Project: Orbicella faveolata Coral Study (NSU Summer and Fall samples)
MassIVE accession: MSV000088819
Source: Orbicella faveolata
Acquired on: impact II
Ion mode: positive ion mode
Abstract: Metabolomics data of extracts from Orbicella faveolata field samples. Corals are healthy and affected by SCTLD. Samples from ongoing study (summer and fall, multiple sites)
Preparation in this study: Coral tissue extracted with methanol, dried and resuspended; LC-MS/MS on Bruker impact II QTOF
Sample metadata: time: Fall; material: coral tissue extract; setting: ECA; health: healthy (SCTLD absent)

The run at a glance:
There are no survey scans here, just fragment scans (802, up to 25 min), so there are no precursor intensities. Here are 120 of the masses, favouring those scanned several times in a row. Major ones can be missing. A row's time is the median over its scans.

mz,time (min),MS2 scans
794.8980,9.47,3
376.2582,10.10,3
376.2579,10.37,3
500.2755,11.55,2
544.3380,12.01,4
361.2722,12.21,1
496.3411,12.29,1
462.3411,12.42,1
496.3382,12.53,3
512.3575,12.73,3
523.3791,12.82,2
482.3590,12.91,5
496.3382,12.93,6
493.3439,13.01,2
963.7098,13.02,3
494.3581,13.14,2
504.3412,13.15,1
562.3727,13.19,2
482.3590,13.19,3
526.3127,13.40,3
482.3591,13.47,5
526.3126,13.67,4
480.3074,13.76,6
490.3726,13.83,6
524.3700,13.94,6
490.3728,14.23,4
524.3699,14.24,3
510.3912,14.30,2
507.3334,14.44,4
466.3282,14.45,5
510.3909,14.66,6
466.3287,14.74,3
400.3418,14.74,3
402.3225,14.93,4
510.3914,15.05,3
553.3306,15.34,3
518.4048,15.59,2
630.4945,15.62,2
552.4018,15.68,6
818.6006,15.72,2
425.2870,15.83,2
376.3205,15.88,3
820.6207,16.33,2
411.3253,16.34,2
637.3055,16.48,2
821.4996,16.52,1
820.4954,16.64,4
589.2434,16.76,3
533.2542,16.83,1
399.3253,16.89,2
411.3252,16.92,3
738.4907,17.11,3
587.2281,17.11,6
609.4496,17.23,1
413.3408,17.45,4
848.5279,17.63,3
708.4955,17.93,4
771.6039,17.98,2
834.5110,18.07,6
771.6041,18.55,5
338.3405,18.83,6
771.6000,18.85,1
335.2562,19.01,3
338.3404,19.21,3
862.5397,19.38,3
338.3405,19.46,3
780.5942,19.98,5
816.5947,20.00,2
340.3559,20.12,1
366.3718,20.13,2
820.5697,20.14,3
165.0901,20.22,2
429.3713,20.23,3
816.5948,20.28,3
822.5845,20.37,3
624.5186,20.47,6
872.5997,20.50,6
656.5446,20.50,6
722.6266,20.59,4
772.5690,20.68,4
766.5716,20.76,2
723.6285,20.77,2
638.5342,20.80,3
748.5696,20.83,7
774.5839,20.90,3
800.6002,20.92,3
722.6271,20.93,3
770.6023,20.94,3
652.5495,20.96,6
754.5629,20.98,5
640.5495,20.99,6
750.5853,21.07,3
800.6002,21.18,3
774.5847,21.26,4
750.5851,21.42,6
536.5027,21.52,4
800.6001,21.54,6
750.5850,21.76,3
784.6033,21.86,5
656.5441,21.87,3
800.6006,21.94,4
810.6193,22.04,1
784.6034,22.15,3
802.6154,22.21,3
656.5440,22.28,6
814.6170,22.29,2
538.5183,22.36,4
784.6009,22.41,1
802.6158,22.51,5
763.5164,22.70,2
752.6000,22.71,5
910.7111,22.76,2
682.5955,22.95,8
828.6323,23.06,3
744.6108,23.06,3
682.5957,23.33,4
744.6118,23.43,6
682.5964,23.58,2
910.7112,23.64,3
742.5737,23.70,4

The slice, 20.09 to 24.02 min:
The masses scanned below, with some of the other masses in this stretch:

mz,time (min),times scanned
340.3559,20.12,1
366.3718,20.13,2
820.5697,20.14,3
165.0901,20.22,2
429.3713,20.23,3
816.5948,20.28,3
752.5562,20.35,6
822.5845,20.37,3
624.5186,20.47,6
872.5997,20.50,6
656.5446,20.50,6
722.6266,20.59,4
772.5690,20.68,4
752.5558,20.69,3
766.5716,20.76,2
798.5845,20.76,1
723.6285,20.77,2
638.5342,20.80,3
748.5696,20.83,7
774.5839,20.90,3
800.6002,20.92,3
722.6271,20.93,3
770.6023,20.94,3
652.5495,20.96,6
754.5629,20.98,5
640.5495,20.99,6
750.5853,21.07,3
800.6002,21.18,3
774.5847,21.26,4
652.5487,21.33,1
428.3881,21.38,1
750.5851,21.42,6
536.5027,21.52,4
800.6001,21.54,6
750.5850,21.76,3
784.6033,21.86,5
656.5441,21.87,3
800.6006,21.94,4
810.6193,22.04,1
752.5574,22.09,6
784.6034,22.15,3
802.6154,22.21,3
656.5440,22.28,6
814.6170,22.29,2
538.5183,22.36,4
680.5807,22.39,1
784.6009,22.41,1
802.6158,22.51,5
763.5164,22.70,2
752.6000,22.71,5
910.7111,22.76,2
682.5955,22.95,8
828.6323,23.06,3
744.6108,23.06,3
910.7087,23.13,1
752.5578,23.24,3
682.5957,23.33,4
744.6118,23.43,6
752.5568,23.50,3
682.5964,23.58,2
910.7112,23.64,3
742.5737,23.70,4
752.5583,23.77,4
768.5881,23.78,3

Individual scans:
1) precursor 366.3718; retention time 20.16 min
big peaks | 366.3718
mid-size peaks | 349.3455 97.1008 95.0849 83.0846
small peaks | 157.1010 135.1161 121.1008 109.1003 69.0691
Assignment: Ion formula C24H48NO+; adduct and structure open.
Annotated peaks:
69.0691 C5H9+
83.0846 C6H11+
95.0849 C7H11+
97.1008 C7H13+
109.1003 C8H13+
121.1008 C9H13+
135.1161 C10H15+
349.3455 C24H45O+ loss of NH3
366.3718 precursor

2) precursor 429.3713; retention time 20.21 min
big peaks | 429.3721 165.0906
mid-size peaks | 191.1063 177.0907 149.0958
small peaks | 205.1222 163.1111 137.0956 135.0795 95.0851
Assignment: Ion formula C29H49O2+; adduct and structure open. Class: Prenol lipids.
Annotated peaks:
137.0956 C9H13O+
149.0958 C10H13O+
163.1111 C11H15O+
165.0906 C10H13O2+
177.0907 C11H13O2+
191.1063 C12H15O2+
205.1222 C13H17O2+
429.3721 precursor

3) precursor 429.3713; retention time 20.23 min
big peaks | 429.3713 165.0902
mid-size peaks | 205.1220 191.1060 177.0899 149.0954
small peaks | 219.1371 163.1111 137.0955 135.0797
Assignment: Ion formula C29H49O2+; adduct and structure open. Class: Prenol lipids.
Annotated peaks:
137.0955 C9H13O+
149.0954 C10H13O+
163.1111 C11H15O+
165.0902 C10H13O2+
177.0899 C11H13O2+
191.1060 C12H15O2+
205.1220 C13H17O2+
429.3713 precursor
Candidates for C29H48O2 [M+H]+, with the chance of each:
Cc1c(C)c2c(c(C)c1O)CCC(C)(C=CCC(C)CCCC(C)CCCC(C)C)O2, p=26%
other, p=74%

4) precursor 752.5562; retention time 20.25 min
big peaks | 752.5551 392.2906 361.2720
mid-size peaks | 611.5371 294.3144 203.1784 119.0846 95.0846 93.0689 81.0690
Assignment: Likely formula C43H78NO7P ([M+H]+, ion C43H79NO7P+). Class: Glycerophospholipids.
Annotated peaks:
81.0690 C6H9+
93.0689 C7H9+
95.0846 C7H11+
119.0846 C9H11+
203.1784 C15H23+
294.3144 C20H40N+
361.2720 C23H37O3+
392.2906 C20H43NO4P+
611.5371 C41H71O3+ loss of C2H8NO4P
752.5551 precursor

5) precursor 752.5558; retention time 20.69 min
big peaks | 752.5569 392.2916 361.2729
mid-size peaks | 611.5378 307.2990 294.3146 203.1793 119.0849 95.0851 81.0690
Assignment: Likely formula C43H78NO7P ([M+H]+, ion C43H79NO7P+). Class: Glycerophospholipids.
Annotated peaks:
81.0690 C6H9+
95.0851 C7H11+
119.0849 C9H11+
203.1793 C15H23+
294.3146 C20H40N+
307.2990 C21H39O+
361.2729 C23H37O3+
392.2916 C20H43NO4P+
611.5378 C41H71O3+ loss of C2H8NO4P
752.5569 precursor

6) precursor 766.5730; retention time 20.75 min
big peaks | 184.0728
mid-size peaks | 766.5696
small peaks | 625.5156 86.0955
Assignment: Ion formula C44H81NO7P+; adduct and structure open. Class: Glycerophospholipids.

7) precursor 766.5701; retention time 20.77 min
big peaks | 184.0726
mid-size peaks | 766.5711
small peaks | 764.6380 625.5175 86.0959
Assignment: Ion formula C44H81NO7P+; adduct and structure open. Class: Glycerophospholipids.

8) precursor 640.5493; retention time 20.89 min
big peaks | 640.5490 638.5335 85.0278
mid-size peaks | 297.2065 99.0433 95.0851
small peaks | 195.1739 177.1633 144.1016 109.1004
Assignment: Level 4: C38H74NO6+.
Annotated peaks:
85.0278 C4H5O2+
95.0851 C7H11+
99.0433 C5H7O2+
109.1004 C8H13+
177.1633 C13H21+
195.1739 C13H23O+
297.2065 C17H29O4+
640.5490 precursor

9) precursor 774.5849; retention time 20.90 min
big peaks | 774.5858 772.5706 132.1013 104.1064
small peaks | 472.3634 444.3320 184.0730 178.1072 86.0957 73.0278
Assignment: Ion formula probably C46H80NO8+.
Annotated peaks:
86.0957 C5H12N+
104.1064 C5H14NO+
132.1013 C6H14NO2+
178.1072 C7H16NO4+
774.5858 precursor

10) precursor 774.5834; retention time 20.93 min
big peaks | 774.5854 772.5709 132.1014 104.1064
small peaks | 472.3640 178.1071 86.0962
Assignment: Ion formula probably C46H80NO8+.
Annotated peaks:
104.1064 C5H14NO+
132.1014 C6H14NO2+
178.1071 C7H16NO4+
774.5854 precursor

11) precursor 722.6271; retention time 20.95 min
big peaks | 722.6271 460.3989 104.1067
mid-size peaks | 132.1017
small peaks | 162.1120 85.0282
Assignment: The ion is best explained as C44H84NO6+.
Annotated peaks:
162.1120 C7H16NO3+
460.3989 C26H54NO5+
722.6271 precursor

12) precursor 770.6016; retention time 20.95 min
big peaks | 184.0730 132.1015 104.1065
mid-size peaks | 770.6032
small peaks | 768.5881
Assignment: Ion formula C44H85NO7P+; adduct and structure open. Class: Glycerophospholipids.
Annotated peaks:
104.1065 C5H14NO+
132.1015 C6H14NO2+
770.6032 precursor

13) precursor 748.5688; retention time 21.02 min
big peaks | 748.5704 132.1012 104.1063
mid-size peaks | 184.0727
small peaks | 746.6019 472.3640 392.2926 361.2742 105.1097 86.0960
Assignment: Ion formula probably C44H78NO8+.
Annotated peaks:
86.0960 C5H12N+
104.1063 C5H14NO+
132.1012 C6H14NO2+
361.2742 C23H37O3+
748.5704 precursor

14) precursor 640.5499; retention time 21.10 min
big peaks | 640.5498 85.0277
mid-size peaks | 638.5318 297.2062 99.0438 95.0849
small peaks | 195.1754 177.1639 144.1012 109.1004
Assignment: Level 4: C38H74NO6+.
Annotated peaks:
85.0277 C4H5O2+
95.0849 C7H11+
99.0438 C5H7O2+
109.1004 C8H13+
177.1639 C13H21+
297.2062 C17H29O4+
640.5498 precursor

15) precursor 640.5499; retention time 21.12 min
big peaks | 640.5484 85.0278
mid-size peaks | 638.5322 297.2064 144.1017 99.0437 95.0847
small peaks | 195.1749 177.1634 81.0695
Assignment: Formula only (level 4): ion C38H74NO6+; adduct uncertain.
Annotated peaks:
81.0695 C6H9+
85.0278 C4H5O2+
95.0847 C7H11+
99.0437 C5H7O2+
177.1634 C13H21+
297.2064 C17H29O4+
640.5484 precursor

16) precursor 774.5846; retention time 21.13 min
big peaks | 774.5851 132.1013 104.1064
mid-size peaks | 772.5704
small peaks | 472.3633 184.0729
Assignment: Ion formula probably C46H80NO8+.
Annotated peaks:
104.1064 C5H14NO+
132.1013 C6H14NO2+
774.5851 precursor

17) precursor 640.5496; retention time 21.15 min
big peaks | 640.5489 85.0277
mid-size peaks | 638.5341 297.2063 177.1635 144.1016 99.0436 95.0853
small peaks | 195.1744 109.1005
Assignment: The ion is best explained as C38H74NO6+.
Annotated peaks:
85.0277 C4H5O2+
95.0853 C7H11+
99.0436 C5H7O2+
109.1005 C8H13+
177.1635 C13H21+
195.1744 C13H23O+
297.2063 C17H29O4+
640.5489 precursor

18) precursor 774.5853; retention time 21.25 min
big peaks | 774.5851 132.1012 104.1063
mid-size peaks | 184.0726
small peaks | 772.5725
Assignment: Ion formula probably C46H80NO8+.
Annotated peaks:
104.1063 C5H14NO+
132.1012 C6H14NO2+
774.5851 precursor

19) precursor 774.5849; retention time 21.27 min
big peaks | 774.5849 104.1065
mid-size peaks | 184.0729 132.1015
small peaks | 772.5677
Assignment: Ion formula probably C46H80NO8+.
Annotated peaks:
104.1065 C5H14NO+
132.1015 C6H14NO2+
774.5849 precursor

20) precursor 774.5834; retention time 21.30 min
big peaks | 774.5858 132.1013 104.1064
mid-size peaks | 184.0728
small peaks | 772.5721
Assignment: Ion formula probably C46H80NO8+.
Annotated peaks:
104.1064 C5H14NO+
132.1013 C6H14NO2+
774.5858 precursor

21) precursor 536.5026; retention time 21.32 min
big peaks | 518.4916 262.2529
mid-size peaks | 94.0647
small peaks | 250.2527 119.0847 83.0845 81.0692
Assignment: Likely formula C34H65NO3 ([M+H]+, ion C34H66NO3+).
Annotated peaks:
94.0647 C6H8N+
250.2527 C17H32N+
262.2529 C18H32N+
518.4916 C34H64NO2+ loss of H2O

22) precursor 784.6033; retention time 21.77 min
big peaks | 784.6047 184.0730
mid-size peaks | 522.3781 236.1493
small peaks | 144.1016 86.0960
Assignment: Lipid: DGTS 38:6 (C48H81NO7, [M+H]+).
Annotated peaks:
236.1493 C10H22NO5+
522.3781 C30H52NO6+
784.6047 precursor

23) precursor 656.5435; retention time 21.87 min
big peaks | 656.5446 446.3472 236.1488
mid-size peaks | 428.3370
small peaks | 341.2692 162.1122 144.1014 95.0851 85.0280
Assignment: Lipid: DGTS 28:0 (C38H73NO7, [M+H]+).
Annotated peaks:
144.1014 C7H14NO2+
236.1488 C10H22NO5+
428.3370 C24H46NO5+
446.3472 C24H48NO6+
656.5446 precursor

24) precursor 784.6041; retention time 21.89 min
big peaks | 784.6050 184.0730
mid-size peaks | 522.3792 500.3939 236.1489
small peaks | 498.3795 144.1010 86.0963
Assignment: Level 3: DGTS 38:6 | C48H81NO7 | [M+H]+. Only the total of carbons and double bonds is known.
Annotated peaks:
144.1010 C7H14NO2+
236.1489 C10H22NO5+
498.3795 C28H52NO6+
500.3939 C28H54NO6+
522.3792 C30H52NO6+
784.6050 precursor

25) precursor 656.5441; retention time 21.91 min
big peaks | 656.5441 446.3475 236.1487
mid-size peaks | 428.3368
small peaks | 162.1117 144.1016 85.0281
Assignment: DGTS 28:0, C38H73NO7, [M+H]+; DGTS or DGTA betaine lipid by its class-specific fragments.
Annotated peaks:
144.1016 C7H14NO2+
162.1117 C7H16NO3+
236.1487 C10H22NO5+
428.3368 C24H46NO5+
446.3475 C24H48NO6+
656.5441 precursor

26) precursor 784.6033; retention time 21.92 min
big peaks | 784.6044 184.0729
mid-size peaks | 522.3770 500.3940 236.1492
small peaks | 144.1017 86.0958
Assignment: Fragments are those of a DGTS or DGTA betaine lipid. Mass fits DGTS 38:6, C48H81NO7, as [M+H]+. Sum composition; the individual chains are not resolved.
Annotated peaks:
144.1017 C7H14NO2+
236.1492 C10H22NO5+
500.3940 C28H54NO6+
522.3770 C30H52NO6+
784.6044 precursor

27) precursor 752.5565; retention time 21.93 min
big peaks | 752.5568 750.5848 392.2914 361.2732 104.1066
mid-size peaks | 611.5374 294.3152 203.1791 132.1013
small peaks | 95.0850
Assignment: Likely formula C43H78NO7P ([M+H]+, ion C43H79NO7P+). Class: Glycerophospholipids.
Annotated peaks:
95.0850 C7H11+
104.1066 C5H14NO+
132.1013 C6H14NO2+
203.1791 C15H23+
294.3152 C20H40N+
361.2732 C23H37O3+
392.2914 C20H43NO4P+
611.5374 C41H71O3+ loss of C2H8NO4P
752.5568 precursor

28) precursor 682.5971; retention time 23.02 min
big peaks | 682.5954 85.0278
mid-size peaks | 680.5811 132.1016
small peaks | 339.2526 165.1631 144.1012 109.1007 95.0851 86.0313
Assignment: Formula only (level 4): ion C41H80NO6+; adduct uncertain.
Annotated peaks:
85.0278 C4H5O2+
95.0851 C7H11+
109.1007 C8H13+
339.2526 C20H35O4+
682.5954 precursor

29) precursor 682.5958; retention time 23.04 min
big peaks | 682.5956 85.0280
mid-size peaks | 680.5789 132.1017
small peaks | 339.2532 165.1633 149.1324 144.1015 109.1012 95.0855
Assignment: Precursor ion composition C41H80NO6+; no structure assigned.
Annotated peaks:
85.0280 C4H5O2+
95.0855 C7H11+
339.2532 C20H35O4+
682.5956 precursor

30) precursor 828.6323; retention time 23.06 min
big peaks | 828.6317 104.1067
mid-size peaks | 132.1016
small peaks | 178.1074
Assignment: Ion formula probably C50H86NO8+.
Annotated peaks:
104.1067 C5H14NO+
132.1016 C6H14NO2+
178.1074 C7H16NO4+
828.6317 precursor

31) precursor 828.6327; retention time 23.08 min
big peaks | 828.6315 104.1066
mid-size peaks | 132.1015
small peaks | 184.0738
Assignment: Ion formula probably C50H86NO8+.
Annotated peaks:
104.1066 C5H14NO+
132.1015 C6H14NO2+
828.6315 precursor

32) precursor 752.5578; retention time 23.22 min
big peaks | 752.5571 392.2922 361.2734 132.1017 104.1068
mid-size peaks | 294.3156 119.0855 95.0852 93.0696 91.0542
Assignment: Ion formula C43H79NO7P+; adduct and structure open. Class: Glycerophospholipids.
Annotated peaks:
91.0542 C7H7+
93.0696 C7H9+
95.0852 C7H11+
104.1068 C5H14NO+
119.0855 C9H11+
132.1017 C6H14NO2+
294.3156 C20H40N+
361.2734 C23H37O3+
752.5571 precursor

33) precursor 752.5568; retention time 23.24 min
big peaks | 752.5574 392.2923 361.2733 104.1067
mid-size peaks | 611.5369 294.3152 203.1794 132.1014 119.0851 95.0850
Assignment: Ion formula C43H79NO7P+; adduct and structure open. Class: Glycerophospholipids.
Annotated peaks:
95.0850 C7H11+
104.1067 C5H14NO+
119.0851 C9H11+
132.1014 C6H14NO2+
203.1794 C15H23+
294.3152 C20H40N+
361.2733 C23H37O3+
611.5369 C41H71O3+ loss of C2H8NO4P
752.5574 precursor

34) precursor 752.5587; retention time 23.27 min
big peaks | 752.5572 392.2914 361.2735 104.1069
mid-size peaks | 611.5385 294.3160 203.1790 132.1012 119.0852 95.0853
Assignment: Ion formula C43H79NO7P+; adduct and structure open. Class: Glycerophospholipids.
Annotated peaks:
95.0853 C7H11+
104.1069 C5H14NO+
119.0852 C9H11+
132.1012 C6H14NO2+
203.1790 C15H23+
294.3160 C20H40N+
361.2735 C23H37O3+
392.2914 C20H43NO4P+
611.5385 C41H71O3+ loss of C2H8NO4P
752.5572 precursor

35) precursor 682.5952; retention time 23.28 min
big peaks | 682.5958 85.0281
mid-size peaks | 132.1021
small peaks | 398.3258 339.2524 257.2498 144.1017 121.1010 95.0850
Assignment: Level 4: C41H80NO6+.
Annotated peaks:
85.0281 C4H5O2+
95.0850 C7H11+
121.1010 C9H13+
339.2524 C20H35O4+
398.3258 C23H44NO4+
682.5958 precursor

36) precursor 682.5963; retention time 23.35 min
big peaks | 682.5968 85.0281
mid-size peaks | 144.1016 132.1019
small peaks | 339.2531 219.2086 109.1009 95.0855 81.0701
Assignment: Precursor ion composition C41H80NO6+; no structure assigned.
Annotated peaks:
85.0281 C4H5O2+
95.0855 C7H11+
109.1009 C8H13+
339.2531 C20H35O4+
682.5968 precursor

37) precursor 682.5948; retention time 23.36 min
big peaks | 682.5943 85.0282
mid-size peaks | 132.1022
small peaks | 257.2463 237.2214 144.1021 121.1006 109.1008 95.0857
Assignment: Level 4: C41H80NO6+.
Annotated peaks:
85.0282 C4H5O2+
95.0857 C7H11+
682.5943 precursor

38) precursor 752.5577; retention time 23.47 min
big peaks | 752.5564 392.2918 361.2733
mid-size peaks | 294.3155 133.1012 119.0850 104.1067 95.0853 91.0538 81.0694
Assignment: Ion formula C43H79NO7P+; adduct and structure open. Class: Glycerophospholipids.
Annotated peaks:
81.0694 C6H9+
91.0538 C7H7+
95.0853 C7H11+
104.1067 C5H14NO+
119.0850 C9H11+
133.1012 C10H13+
294.3155 C20H40N+
361.2733 C23H37O3+
392.2918 C20H43NO4P+
752.5564 precursor

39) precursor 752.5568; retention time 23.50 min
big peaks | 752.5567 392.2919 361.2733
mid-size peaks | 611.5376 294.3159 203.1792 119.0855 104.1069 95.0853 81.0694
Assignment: Ion formula C43H79NO7P+; adduct and structure open. Class: Glycerophospholipids.
Annotated peaks:
81.0694 C6H9+
95.0853 C7H11+
104.1069 C5H14NO+
119.0855 C9H11+
203.1792 C15H23+
294.3159 C20H40N+
361.2733 C23H37O3+
611.5376 C41H71O3+ loss of C2H8NO4P
752.5567 precursor

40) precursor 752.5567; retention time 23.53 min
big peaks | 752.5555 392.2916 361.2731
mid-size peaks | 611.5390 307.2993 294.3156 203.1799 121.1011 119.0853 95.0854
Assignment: Ion formula C43H79NO7P+; adduct and structure open. Class: Glycerophospholipids.
Annotated peaks:
95.0854 C7H11+
119.0853 C9H11+
121.1011 C9H13+
203.1799 C15H23+
294.3156 C20H40N+
307.2993 C21H39O+
361.2731 C23H37O3+
392.2916 C20H43NO4P+
611.5390 C41H71O3+ loss of C2H8NO4P
752.5555 precursor

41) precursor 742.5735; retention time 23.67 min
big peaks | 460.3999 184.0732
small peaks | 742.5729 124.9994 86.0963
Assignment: Lipid PC O-34:3 (C42H80NO7P, [M+H]+); chains and positions are not fixed.

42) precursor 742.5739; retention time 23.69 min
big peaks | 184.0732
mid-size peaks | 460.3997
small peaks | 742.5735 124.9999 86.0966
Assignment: Lipid PC O-34:3 (C42H80NO7P, [M+H]+); chains and positions are not fixed.

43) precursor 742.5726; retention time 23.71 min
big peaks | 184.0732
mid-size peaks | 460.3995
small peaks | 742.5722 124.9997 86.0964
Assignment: Likely formula C42H80NO7P ([M+H]+, ion C42H81NO7P+). Class: Glycerophospholipids.

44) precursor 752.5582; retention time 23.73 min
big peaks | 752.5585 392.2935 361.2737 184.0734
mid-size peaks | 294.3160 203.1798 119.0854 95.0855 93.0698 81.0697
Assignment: Ion formula C43H79NO7P+; adduct and structure open. Class: Glycerophospholipids.
Annotated peaks:
81.0697 C6H9+
93.0698 C7H9+
95.0855 C7H11+
119.0854 C9H11+
203.1798 C15H23+
294.3160 C20H40N+
361.2737 C23H37O3+
392.2935 C27H38NO+
752.5585 precursor

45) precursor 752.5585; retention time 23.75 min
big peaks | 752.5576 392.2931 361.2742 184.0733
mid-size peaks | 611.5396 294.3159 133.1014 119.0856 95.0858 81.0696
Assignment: Ion formula C43H79NO7P+; adduct and structure open. Class: Glycerophospholipids.
Annotated peaks:
81.0696 C6H9+
95.0858 C7H11+
119.0856 C9H11+
133.1014 C10H13+
294.3159 C20H40N+
361.2742 C23H37O3+
611.5396 C41H71O3+ loss of C2H8NO4P
752.5576 precursor

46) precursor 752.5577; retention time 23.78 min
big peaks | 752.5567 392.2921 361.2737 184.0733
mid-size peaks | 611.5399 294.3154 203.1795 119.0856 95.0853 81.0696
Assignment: Ion formula C43H79NO7P+; adduct and structure open. Class: Glycerophospholipids.
Annotated peaks:
81.0696 C6H9+
95.0853 C7H11+
119.0856 C9H11+
203.1795 C15H23+
294.3154 C20H40N+
361.2737 C23H37O3+
611.5399 C41H71O3+ loss of C2H8NO4P
752.5567 precursor

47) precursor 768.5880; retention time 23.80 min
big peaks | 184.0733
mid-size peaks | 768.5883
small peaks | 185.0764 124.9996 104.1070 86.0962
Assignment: ether phosphatidylcholine; PC O-36:4; C44H82NO7P; [M+H]+. Sum composition; the individual chains are not resolved.
Annotated peaks:
86.0962 C5H12N+
124.9996 C2H6O4P+
768.5883 precursor

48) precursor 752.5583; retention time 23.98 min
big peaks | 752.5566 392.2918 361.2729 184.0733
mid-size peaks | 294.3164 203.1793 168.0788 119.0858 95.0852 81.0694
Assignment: Ion formula C43H79NO7P+; adduct and structure open. Class: Glycerophospholipids.
Annotated peaks:
81.0694 C6H9+
95.0852 C7H11+
119.0858 C9H11+
168.0788 C5H15NO3P+
203.1793 C15H23+
361.2729 C23H37O3+
392.2918 C20H43NO4P+
752.5566 precursor

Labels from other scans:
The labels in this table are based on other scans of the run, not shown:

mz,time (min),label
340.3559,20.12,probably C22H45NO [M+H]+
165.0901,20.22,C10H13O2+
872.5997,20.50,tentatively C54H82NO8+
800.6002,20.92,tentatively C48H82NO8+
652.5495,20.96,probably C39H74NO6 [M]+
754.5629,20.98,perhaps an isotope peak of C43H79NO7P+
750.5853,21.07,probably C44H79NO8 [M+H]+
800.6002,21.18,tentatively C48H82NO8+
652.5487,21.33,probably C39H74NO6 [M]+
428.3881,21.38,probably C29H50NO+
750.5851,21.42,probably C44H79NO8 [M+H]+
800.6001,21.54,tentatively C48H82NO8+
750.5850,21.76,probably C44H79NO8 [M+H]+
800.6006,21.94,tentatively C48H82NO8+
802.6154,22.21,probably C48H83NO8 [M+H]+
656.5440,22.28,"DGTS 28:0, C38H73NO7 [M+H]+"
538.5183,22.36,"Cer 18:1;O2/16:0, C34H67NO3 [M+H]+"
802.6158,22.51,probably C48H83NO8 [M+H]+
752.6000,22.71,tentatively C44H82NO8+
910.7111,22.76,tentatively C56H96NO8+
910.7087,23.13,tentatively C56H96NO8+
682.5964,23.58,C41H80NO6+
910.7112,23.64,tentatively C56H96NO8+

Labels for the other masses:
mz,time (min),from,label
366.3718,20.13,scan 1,C24H48NO+
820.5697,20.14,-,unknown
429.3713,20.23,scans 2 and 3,C29H49O2+
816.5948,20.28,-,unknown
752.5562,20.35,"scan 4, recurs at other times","probably C43H78NO7P [M+H]+ (perhaps background, or a peak's tail)"
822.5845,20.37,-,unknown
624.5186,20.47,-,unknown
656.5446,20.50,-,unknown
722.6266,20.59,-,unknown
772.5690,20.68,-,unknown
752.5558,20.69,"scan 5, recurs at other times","probably C43H78NO7P [M+H]+ (perhaps background, or a peak's tail)"
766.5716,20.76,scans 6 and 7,C44H81NO7P+
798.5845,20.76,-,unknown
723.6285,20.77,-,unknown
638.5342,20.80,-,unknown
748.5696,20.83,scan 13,tentatively C44H78NO8+
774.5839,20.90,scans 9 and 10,tentatively C46H80NO8+
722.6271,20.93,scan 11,C44H84NO6+
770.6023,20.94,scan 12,C44H85NO7P+
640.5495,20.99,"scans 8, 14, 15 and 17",C38H74NO6+
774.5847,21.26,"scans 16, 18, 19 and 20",tentatively C46H80NO8+
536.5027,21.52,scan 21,probably C34H65NO3 [M+H]+
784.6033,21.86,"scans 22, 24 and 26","DGTS 38:6, C48H81NO7 [M+H]+"
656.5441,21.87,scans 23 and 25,"DGTS 28:0, C38H73NO7 [M+H]+"
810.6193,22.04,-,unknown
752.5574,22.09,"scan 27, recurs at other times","probably C43H78NO7P [M+H]+ (perhaps background, or a peak's tail)"
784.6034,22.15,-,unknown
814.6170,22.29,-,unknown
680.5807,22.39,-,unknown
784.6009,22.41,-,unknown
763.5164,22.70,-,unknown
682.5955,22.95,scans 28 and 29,C41H80NO6+
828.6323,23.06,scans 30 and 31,tentatively C50H86NO8+
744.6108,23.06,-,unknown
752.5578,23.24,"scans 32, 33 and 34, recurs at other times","C43H79NO7P+ (perhaps background, or a peak's tail)"
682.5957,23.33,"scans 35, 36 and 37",C41H80NO6+
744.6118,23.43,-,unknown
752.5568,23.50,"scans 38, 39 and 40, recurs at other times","C43H79NO7P+ (perhaps background, or a peak's tail)"
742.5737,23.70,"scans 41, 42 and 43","PC O-34:3, C42H80NO7P [M+H]+"
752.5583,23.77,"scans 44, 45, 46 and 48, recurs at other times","C43H79NO7P+ (perhaps background, or a peak's tail)"
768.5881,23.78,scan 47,"PC O-36:4, C44H82NO7P [M+H]+"